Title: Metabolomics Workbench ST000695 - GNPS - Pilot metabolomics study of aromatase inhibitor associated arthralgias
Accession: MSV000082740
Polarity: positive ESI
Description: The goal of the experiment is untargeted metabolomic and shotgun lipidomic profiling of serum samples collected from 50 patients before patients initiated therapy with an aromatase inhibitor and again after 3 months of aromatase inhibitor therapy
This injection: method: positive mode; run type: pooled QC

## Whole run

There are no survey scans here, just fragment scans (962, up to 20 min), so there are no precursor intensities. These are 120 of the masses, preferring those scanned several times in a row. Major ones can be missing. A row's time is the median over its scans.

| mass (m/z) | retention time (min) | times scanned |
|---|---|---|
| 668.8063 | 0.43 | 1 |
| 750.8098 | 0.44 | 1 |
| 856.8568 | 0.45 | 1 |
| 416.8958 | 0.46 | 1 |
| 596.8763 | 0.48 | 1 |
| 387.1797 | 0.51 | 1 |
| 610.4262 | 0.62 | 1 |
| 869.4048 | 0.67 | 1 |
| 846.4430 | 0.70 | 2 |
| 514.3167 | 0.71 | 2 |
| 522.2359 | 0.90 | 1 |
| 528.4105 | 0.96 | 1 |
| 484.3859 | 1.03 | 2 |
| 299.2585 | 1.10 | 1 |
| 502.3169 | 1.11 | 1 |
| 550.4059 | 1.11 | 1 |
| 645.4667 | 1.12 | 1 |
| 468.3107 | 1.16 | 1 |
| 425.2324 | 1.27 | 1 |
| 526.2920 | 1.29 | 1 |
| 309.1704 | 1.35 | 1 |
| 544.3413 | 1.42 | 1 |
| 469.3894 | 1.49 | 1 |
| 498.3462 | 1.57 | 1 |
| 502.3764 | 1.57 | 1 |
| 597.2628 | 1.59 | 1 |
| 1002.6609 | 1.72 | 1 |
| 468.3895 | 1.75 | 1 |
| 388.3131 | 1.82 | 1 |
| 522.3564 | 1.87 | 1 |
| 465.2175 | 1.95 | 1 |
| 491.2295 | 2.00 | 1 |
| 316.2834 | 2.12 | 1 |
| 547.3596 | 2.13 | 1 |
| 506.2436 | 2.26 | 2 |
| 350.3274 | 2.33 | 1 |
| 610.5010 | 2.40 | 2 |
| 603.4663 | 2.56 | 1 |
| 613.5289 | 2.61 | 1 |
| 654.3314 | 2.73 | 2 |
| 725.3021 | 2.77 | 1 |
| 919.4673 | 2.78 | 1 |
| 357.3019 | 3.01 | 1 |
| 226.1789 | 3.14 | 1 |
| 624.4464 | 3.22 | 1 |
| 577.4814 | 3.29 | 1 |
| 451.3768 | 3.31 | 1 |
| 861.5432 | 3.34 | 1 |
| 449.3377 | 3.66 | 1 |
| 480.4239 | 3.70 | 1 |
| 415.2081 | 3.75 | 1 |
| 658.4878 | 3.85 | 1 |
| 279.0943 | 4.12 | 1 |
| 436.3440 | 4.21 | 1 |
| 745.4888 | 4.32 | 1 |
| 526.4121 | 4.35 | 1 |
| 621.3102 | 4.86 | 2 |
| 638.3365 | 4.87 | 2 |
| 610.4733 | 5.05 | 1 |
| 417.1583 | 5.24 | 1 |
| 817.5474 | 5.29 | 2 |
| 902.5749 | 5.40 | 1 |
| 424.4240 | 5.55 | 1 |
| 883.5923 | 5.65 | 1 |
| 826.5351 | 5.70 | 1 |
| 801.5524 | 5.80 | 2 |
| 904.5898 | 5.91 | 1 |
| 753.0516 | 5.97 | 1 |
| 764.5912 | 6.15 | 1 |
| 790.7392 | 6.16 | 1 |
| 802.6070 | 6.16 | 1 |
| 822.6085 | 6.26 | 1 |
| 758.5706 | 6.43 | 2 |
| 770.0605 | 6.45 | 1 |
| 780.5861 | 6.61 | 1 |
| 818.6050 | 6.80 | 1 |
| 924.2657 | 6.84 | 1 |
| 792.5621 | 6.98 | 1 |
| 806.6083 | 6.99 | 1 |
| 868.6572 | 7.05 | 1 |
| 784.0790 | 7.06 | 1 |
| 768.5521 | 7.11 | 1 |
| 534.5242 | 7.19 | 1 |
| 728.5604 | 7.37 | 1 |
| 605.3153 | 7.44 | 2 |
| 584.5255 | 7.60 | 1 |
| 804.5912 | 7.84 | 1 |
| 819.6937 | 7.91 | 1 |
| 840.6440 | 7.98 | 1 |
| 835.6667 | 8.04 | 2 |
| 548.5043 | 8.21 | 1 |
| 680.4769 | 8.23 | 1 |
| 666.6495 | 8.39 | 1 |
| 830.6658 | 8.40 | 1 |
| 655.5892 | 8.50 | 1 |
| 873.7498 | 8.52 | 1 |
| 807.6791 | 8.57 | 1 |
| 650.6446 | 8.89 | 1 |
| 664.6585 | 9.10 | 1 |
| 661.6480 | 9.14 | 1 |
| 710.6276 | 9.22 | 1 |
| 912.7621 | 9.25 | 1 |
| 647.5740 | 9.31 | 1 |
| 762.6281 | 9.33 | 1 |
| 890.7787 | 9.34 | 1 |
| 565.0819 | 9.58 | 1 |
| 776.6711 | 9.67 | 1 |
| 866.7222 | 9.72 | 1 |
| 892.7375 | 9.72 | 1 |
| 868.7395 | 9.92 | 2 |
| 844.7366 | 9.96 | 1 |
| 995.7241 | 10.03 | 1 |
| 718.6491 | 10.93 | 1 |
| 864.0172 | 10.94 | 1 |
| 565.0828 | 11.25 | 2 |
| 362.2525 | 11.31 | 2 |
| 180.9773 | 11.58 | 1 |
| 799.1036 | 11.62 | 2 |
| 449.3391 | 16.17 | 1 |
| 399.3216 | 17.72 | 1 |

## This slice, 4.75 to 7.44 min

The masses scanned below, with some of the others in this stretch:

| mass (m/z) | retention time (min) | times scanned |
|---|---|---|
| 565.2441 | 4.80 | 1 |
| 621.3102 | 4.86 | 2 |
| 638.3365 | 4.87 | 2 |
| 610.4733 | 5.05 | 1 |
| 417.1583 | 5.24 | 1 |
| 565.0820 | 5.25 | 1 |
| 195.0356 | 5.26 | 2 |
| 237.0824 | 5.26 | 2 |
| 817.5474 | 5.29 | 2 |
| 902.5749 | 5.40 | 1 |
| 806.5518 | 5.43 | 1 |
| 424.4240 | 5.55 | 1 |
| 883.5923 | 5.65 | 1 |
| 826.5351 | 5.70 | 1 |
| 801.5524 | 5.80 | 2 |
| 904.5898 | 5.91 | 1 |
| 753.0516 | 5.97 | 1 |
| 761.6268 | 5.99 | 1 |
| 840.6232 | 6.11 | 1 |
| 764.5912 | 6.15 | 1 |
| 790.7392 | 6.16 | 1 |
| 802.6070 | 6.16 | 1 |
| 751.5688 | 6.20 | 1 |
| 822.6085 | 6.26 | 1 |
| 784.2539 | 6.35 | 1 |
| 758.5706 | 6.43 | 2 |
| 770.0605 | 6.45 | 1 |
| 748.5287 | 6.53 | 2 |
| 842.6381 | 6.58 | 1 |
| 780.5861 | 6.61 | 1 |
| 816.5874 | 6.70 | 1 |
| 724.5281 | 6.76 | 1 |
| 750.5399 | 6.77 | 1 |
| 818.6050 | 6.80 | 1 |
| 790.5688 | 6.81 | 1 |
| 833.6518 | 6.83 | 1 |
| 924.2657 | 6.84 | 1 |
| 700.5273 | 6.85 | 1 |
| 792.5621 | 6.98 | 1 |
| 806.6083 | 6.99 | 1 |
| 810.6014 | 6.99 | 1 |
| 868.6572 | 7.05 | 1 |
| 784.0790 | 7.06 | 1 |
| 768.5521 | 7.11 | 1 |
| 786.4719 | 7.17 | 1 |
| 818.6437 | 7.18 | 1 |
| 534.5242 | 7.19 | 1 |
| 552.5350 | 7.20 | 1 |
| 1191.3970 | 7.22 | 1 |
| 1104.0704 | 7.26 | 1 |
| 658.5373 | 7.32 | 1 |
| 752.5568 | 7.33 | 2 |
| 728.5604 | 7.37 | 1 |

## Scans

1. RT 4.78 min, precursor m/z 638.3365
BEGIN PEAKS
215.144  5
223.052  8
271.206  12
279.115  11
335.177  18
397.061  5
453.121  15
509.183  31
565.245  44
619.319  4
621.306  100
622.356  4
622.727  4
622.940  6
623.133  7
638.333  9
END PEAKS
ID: Composition C33H54NO7P2+; not identified further. Another ion of the same compound would help confirm this.

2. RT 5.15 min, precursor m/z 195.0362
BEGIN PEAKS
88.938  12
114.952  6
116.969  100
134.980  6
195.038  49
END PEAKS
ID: Reads as inorganic or metal-containing ion. Estimated probability 0.80.

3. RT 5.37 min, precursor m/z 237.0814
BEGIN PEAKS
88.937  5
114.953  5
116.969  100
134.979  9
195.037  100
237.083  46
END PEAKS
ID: Reads as inorganic or metal-containing ion. Estimated probability 0.93.

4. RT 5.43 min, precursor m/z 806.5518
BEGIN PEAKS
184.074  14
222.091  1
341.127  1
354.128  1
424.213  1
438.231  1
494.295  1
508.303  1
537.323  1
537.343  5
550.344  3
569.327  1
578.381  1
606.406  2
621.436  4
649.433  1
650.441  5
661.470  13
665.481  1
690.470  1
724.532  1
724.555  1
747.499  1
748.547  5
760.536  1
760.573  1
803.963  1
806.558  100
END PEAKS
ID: Ion formula probably C42H81NO11P+. Estimated probability 0.51.
Peak formulas, by exact mass:
  806.558: precursor
  748.547: C40H79NO9P+ (loss of C2H2O2)
  724.532: C41H75NO7P+
  690.470: C36H69NO9P+ (loss of C6H12O2)
  650.441: C33H65NO9P+ (loss of C9H16O2)
  578.381: C29H57NO8P+
  537.323: C26H50O9P+
  508.303: C24H47NO8P+
  438.231: C26H32NO5+
  184.074: C5H15NO4P+

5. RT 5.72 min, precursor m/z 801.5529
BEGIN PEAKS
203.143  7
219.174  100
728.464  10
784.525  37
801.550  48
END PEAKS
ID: Tentatively Irganox 3114, CC(C)(C)c1cc(Cn2c(=O)n(Cc3cc(C(C)(C)C)c(O)c(C(C)(C)C)c3)c(=O)n(Cc3cc(C(C)(C)C)c(O)c(C(C)(C)C)c3)c2=O)cc(C(C)(C)C)c1O (C48H69N3O6, [M+NH4]+). Estimated probability 0.66.
Ranked candidates for C48H69N3O6 [M+NH4]+:
  66% Irganox 3114, CC(C)(C)c1cc(Cn2c(=O)n(Cc3cc(C(C)(C)C)c(O)c(C(C)(C)C)c3)c(=O)n(Cc3cc(C(C)(C)C)c(O)c(C(C)(C)C)c3)c2=O)cc(C(C)(C)C)c1O
  34% something else
Peak formulas, by exact mass:
  801.550: precursor
  784.525: C48H70N3O6+ (loss of NH3)
  728.464: C44H62N3O6+ (loss of C4H11N)
  219.174: C15H23O+
  203.143: C14H19O+

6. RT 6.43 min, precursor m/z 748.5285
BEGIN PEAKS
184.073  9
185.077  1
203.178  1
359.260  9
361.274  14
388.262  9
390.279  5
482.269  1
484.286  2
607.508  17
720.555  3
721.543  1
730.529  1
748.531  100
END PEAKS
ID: Composition C43H75NO7P+; not identified further. Estimated probability 0.99.
Peak formulas, by exact mass:
  748.531: precursor
  484.286: C25H43NO6P+
  482.269: C25H41NO6P+
  388.262: C20H39NO4P+
  361.274: C23H37O3+
  359.260: C23H35O3+
  184.073: C5H15NO4P+

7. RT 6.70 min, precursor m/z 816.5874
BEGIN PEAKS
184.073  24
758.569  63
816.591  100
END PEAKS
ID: Probably PC O-40:8, C48H82NO7P, as [M+H]+. Estimated probability 0.73.
Peak formulas, by exact mass:
  816.591: precursor
  758.569: C46H79O6P+•
  184.073: C5H15NO4P+

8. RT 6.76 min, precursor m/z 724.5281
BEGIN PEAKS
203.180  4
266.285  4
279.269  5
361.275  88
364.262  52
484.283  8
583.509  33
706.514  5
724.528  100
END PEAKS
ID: A weak lead: PE O-36:5, C41H74NO7P, [M+H]+. Estimated probability 0.59.
Peak formulas, by exact mass:
  724.528: precursor
  706.514: C41H73NO6P+ (loss of H2O)
  583.509: C39H67O3+ (loss of C2H8NO4P)
  484.283: C25H43NO6P+
  361.275: C23H37O3+
  279.269: C19H35O+
  266.285: C18H36N+
  203.180: C15H23+

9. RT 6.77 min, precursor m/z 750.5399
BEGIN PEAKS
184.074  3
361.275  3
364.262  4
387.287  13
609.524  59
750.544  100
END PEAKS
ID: Composition C43H77NO7P+; not identified further.

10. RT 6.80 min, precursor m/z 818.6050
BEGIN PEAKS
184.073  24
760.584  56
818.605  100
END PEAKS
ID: C48H85NO7P+; most likely C48H84NO7P as [M+H]+. No structure assigned. Estimated probability 0.82.
Peak formulas, by exact mass:
  818.605: precursor
  760.584: C46H81O6P+•
  184.073: C5H15NO4P+

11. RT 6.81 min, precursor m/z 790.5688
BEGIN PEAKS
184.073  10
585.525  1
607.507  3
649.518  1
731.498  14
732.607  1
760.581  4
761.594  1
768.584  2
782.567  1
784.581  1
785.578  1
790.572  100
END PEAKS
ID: Probably PC O-38:7, C46H80NO7P, as [M+H]+. Estimated probability 0.79.
Peak formulas, by exact mass:
  790.572: precursor
  731.498: C43H72O7P+ (loss of C3H9N)
  585.525: C39H69O3+
  184.073: C5H15NO4P+

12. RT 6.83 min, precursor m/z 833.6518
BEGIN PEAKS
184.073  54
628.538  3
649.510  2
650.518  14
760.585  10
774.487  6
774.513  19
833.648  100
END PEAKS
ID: A weak lead: SM 44:6;O2, C49H89N2O6P, [M+H]+. Estimated probability 0.59.
Peak formulas, by exact mass:
  833.648: precursor
  650.518: C38H71N2O4P+•
  649.510: C38H70N2O4P+ (loss of C11H20O2)
  184.073: C5H15NO4P+

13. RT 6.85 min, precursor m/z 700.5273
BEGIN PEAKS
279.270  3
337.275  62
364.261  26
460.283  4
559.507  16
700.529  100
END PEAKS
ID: A weak lead: PE O-34:3, C39H74NO7P, [M+H]+. Estimated probability 0.58.
Peak formulas, by exact mass:
  700.529: precursor
  559.507: C37H67O3+ (loss of C2H8NO4P)
  460.283: C23H43NO6P+
  364.261: C18H39NO4P+
  337.275: C21H37O3+
  279.270: C19H35O+

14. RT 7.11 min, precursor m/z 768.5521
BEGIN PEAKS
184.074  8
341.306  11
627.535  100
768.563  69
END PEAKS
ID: Composition C43H79NO8P+; not identified further. Estimated probability 0.94.
Peak formulas, by exact mass:
  768.563: precursor
  627.535: C41H71O4+ (loss of C2H8NO4P)
  341.306: C21H41O3+
  184.074: C5H15NO4P+

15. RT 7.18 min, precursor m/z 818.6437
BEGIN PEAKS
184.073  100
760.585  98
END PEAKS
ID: Ion formula probably C47H90NNaO6P+. Another ion of the same compound would help confirm this. Estimated probability 0.55.

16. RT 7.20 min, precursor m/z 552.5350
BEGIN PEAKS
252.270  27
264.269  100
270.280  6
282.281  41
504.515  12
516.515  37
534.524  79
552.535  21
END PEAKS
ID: The fragments point to ceramide: Cer 18:1;O2/17:0, C35H69NO3, [M+H]+.
Peak formulas, by exact mass:
  552.535: precursor
  534.524: C35H68NO2+ (loss of H2O)
  516.515: C35H66NO+ (loss of 2 H2O)
  504.515: C34H66NO+ (loss of CH4O2)
  282.281: C18H36NO+
  270.280: C17H36NO+
  264.269: C18H34N+
  252.270: C17H34N+

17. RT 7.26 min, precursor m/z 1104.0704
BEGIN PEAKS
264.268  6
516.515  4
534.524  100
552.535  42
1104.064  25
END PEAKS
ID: Elutes with scan 16, and the two masses fit one molecule, C35H69NO3, as [M+H]+ there and [2M+H]+ here. That would make the ion C70H139N2O6+.

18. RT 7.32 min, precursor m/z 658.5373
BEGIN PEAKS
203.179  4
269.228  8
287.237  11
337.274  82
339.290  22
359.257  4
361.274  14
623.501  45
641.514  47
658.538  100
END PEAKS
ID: Level 3: DG 18:2_20:4 | C41H68O5 | [M+NH4]+.
Peak formulas, by exact mass:
  658.538: precursor
  641.514: C41H69O5+ (loss of NH3)
  623.501: C41H67O4+ (loss of H2O + NH3)
  361.274: C23H37O3+
  359.257: C23H35O3+
  339.290: C21H39O3+
  337.274: C21H37O3+
  287.237: C20H31O+
  269.228: C20H29+
  203.179: C15H23+

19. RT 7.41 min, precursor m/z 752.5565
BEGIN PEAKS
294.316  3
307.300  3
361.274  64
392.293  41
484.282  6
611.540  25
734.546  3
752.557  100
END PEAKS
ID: Lipid PE O-38:5 (C43H78NO7P, [M+H]+); chains and positions are not fixed. Estimated probability 0.99.
Peak formulas, by exact mass:
  752.557: precursor
  734.546: C43H77NO6P+ (loss of H2O)
  611.540: C41H71O3+ (loss of C2H8NO4P)
  484.282: C25H43NO6P+
  392.293: C20H43NO4P+
  361.274: C23H37O3+
  307.300: C21H39O+
  294.316: C20H40N+

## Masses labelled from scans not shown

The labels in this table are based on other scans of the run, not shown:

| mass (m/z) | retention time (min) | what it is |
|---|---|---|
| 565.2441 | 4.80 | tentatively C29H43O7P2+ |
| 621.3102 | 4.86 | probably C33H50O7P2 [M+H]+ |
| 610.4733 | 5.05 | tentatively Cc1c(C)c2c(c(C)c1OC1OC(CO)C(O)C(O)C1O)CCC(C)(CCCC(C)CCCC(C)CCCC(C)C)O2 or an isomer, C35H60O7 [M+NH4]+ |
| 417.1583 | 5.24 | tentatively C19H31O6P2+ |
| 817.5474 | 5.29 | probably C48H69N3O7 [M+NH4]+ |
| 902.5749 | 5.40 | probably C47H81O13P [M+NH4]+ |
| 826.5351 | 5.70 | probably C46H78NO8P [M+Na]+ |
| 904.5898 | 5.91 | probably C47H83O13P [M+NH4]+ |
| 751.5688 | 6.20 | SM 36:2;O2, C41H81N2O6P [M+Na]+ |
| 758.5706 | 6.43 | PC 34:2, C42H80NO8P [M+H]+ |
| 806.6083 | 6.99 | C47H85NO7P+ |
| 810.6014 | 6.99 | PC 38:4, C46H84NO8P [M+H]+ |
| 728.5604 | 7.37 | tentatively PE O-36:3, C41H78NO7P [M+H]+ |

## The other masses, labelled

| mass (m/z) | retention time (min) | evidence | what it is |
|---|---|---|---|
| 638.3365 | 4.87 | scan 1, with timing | probably [M+NH4]+ of the molecule that gives 621.3102 (C33H50O7P2) |
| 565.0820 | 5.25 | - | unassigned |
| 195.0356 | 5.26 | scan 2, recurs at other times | probably an inorganic or metal-containing ion (perhaps background, or a peak's tail) |
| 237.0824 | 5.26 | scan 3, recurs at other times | probably an inorganic or metal-containing ion (perhaps background, or a peak's tail) |
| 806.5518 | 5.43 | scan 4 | tentatively C42H81NO11P+ |
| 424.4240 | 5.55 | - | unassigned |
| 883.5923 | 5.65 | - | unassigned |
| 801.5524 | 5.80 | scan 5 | tentatively Irganox 3114, C48H69N3O6 [M+NH4]+, usually a lab contaminant |
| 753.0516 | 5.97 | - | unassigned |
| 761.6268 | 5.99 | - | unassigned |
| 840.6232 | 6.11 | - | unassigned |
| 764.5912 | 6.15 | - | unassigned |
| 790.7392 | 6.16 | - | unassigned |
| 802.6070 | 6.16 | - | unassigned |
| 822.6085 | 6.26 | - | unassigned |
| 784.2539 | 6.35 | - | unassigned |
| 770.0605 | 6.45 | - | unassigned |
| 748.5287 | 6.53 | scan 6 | C43H75NO7P+ |
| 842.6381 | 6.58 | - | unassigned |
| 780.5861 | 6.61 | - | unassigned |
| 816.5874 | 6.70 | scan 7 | likely PC O-40:8, C48H82NO7P [M+H]+ |
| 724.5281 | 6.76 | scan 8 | tentatively PE O-36:5, C41H74NO7P [M+H]+ |
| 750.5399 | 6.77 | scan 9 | probably C43H77NO7P+ |
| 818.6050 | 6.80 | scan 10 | probably C48H84NO7P [M+H]+ |
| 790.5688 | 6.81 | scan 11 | likely PC O-38:7, C46H80NO7P [M+H]+ |
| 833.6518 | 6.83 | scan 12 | tentatively SM 44:6;O2, C49H89N2O6P [M+H]+ |
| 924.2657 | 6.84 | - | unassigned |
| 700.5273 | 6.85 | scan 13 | tentatively PE O-34:3, C39H74NO7P [M+H]+ |
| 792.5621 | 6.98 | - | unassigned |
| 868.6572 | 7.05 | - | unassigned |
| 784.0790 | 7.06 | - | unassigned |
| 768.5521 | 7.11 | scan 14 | C43H79NO8P+ |
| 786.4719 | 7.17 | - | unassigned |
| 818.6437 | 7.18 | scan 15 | tentatively C47H90NNaO6P+ |
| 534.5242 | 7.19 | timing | probably [M+H-H2O]+ of the molecule that gives 552.5350 (Cer 18:1;O2/17:0) |
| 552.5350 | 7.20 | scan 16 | Cer 18:1;O2/17:0, C35H69NO3 [M+H]+ |
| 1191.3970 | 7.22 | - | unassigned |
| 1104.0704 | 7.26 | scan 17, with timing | probably [2M+H]+ of the molecule that gives 552.5350 (Cer 18:1;O2/17:0) |
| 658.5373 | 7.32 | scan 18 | DG 18:2_20:4, C41H68O5 [M+NH4]+ |
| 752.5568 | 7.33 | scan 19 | PE O-38:5, C43H78NO7P [M+H]+ |

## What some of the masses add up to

- At 4.86 min, 2 masses probably come from one molecule, C33H50O7P2: 621.3102 [M+H]+ and 638.3365 [M+NH4]+.
- At 7.20 min, 3 masses probably come from one molecule, Cer 18:1;O2/17:0 (C35H69NO3): 552.5350 [M+H]+, 534.5242 [M+H-H2O]+ and 1104.0704 [2M+H]+.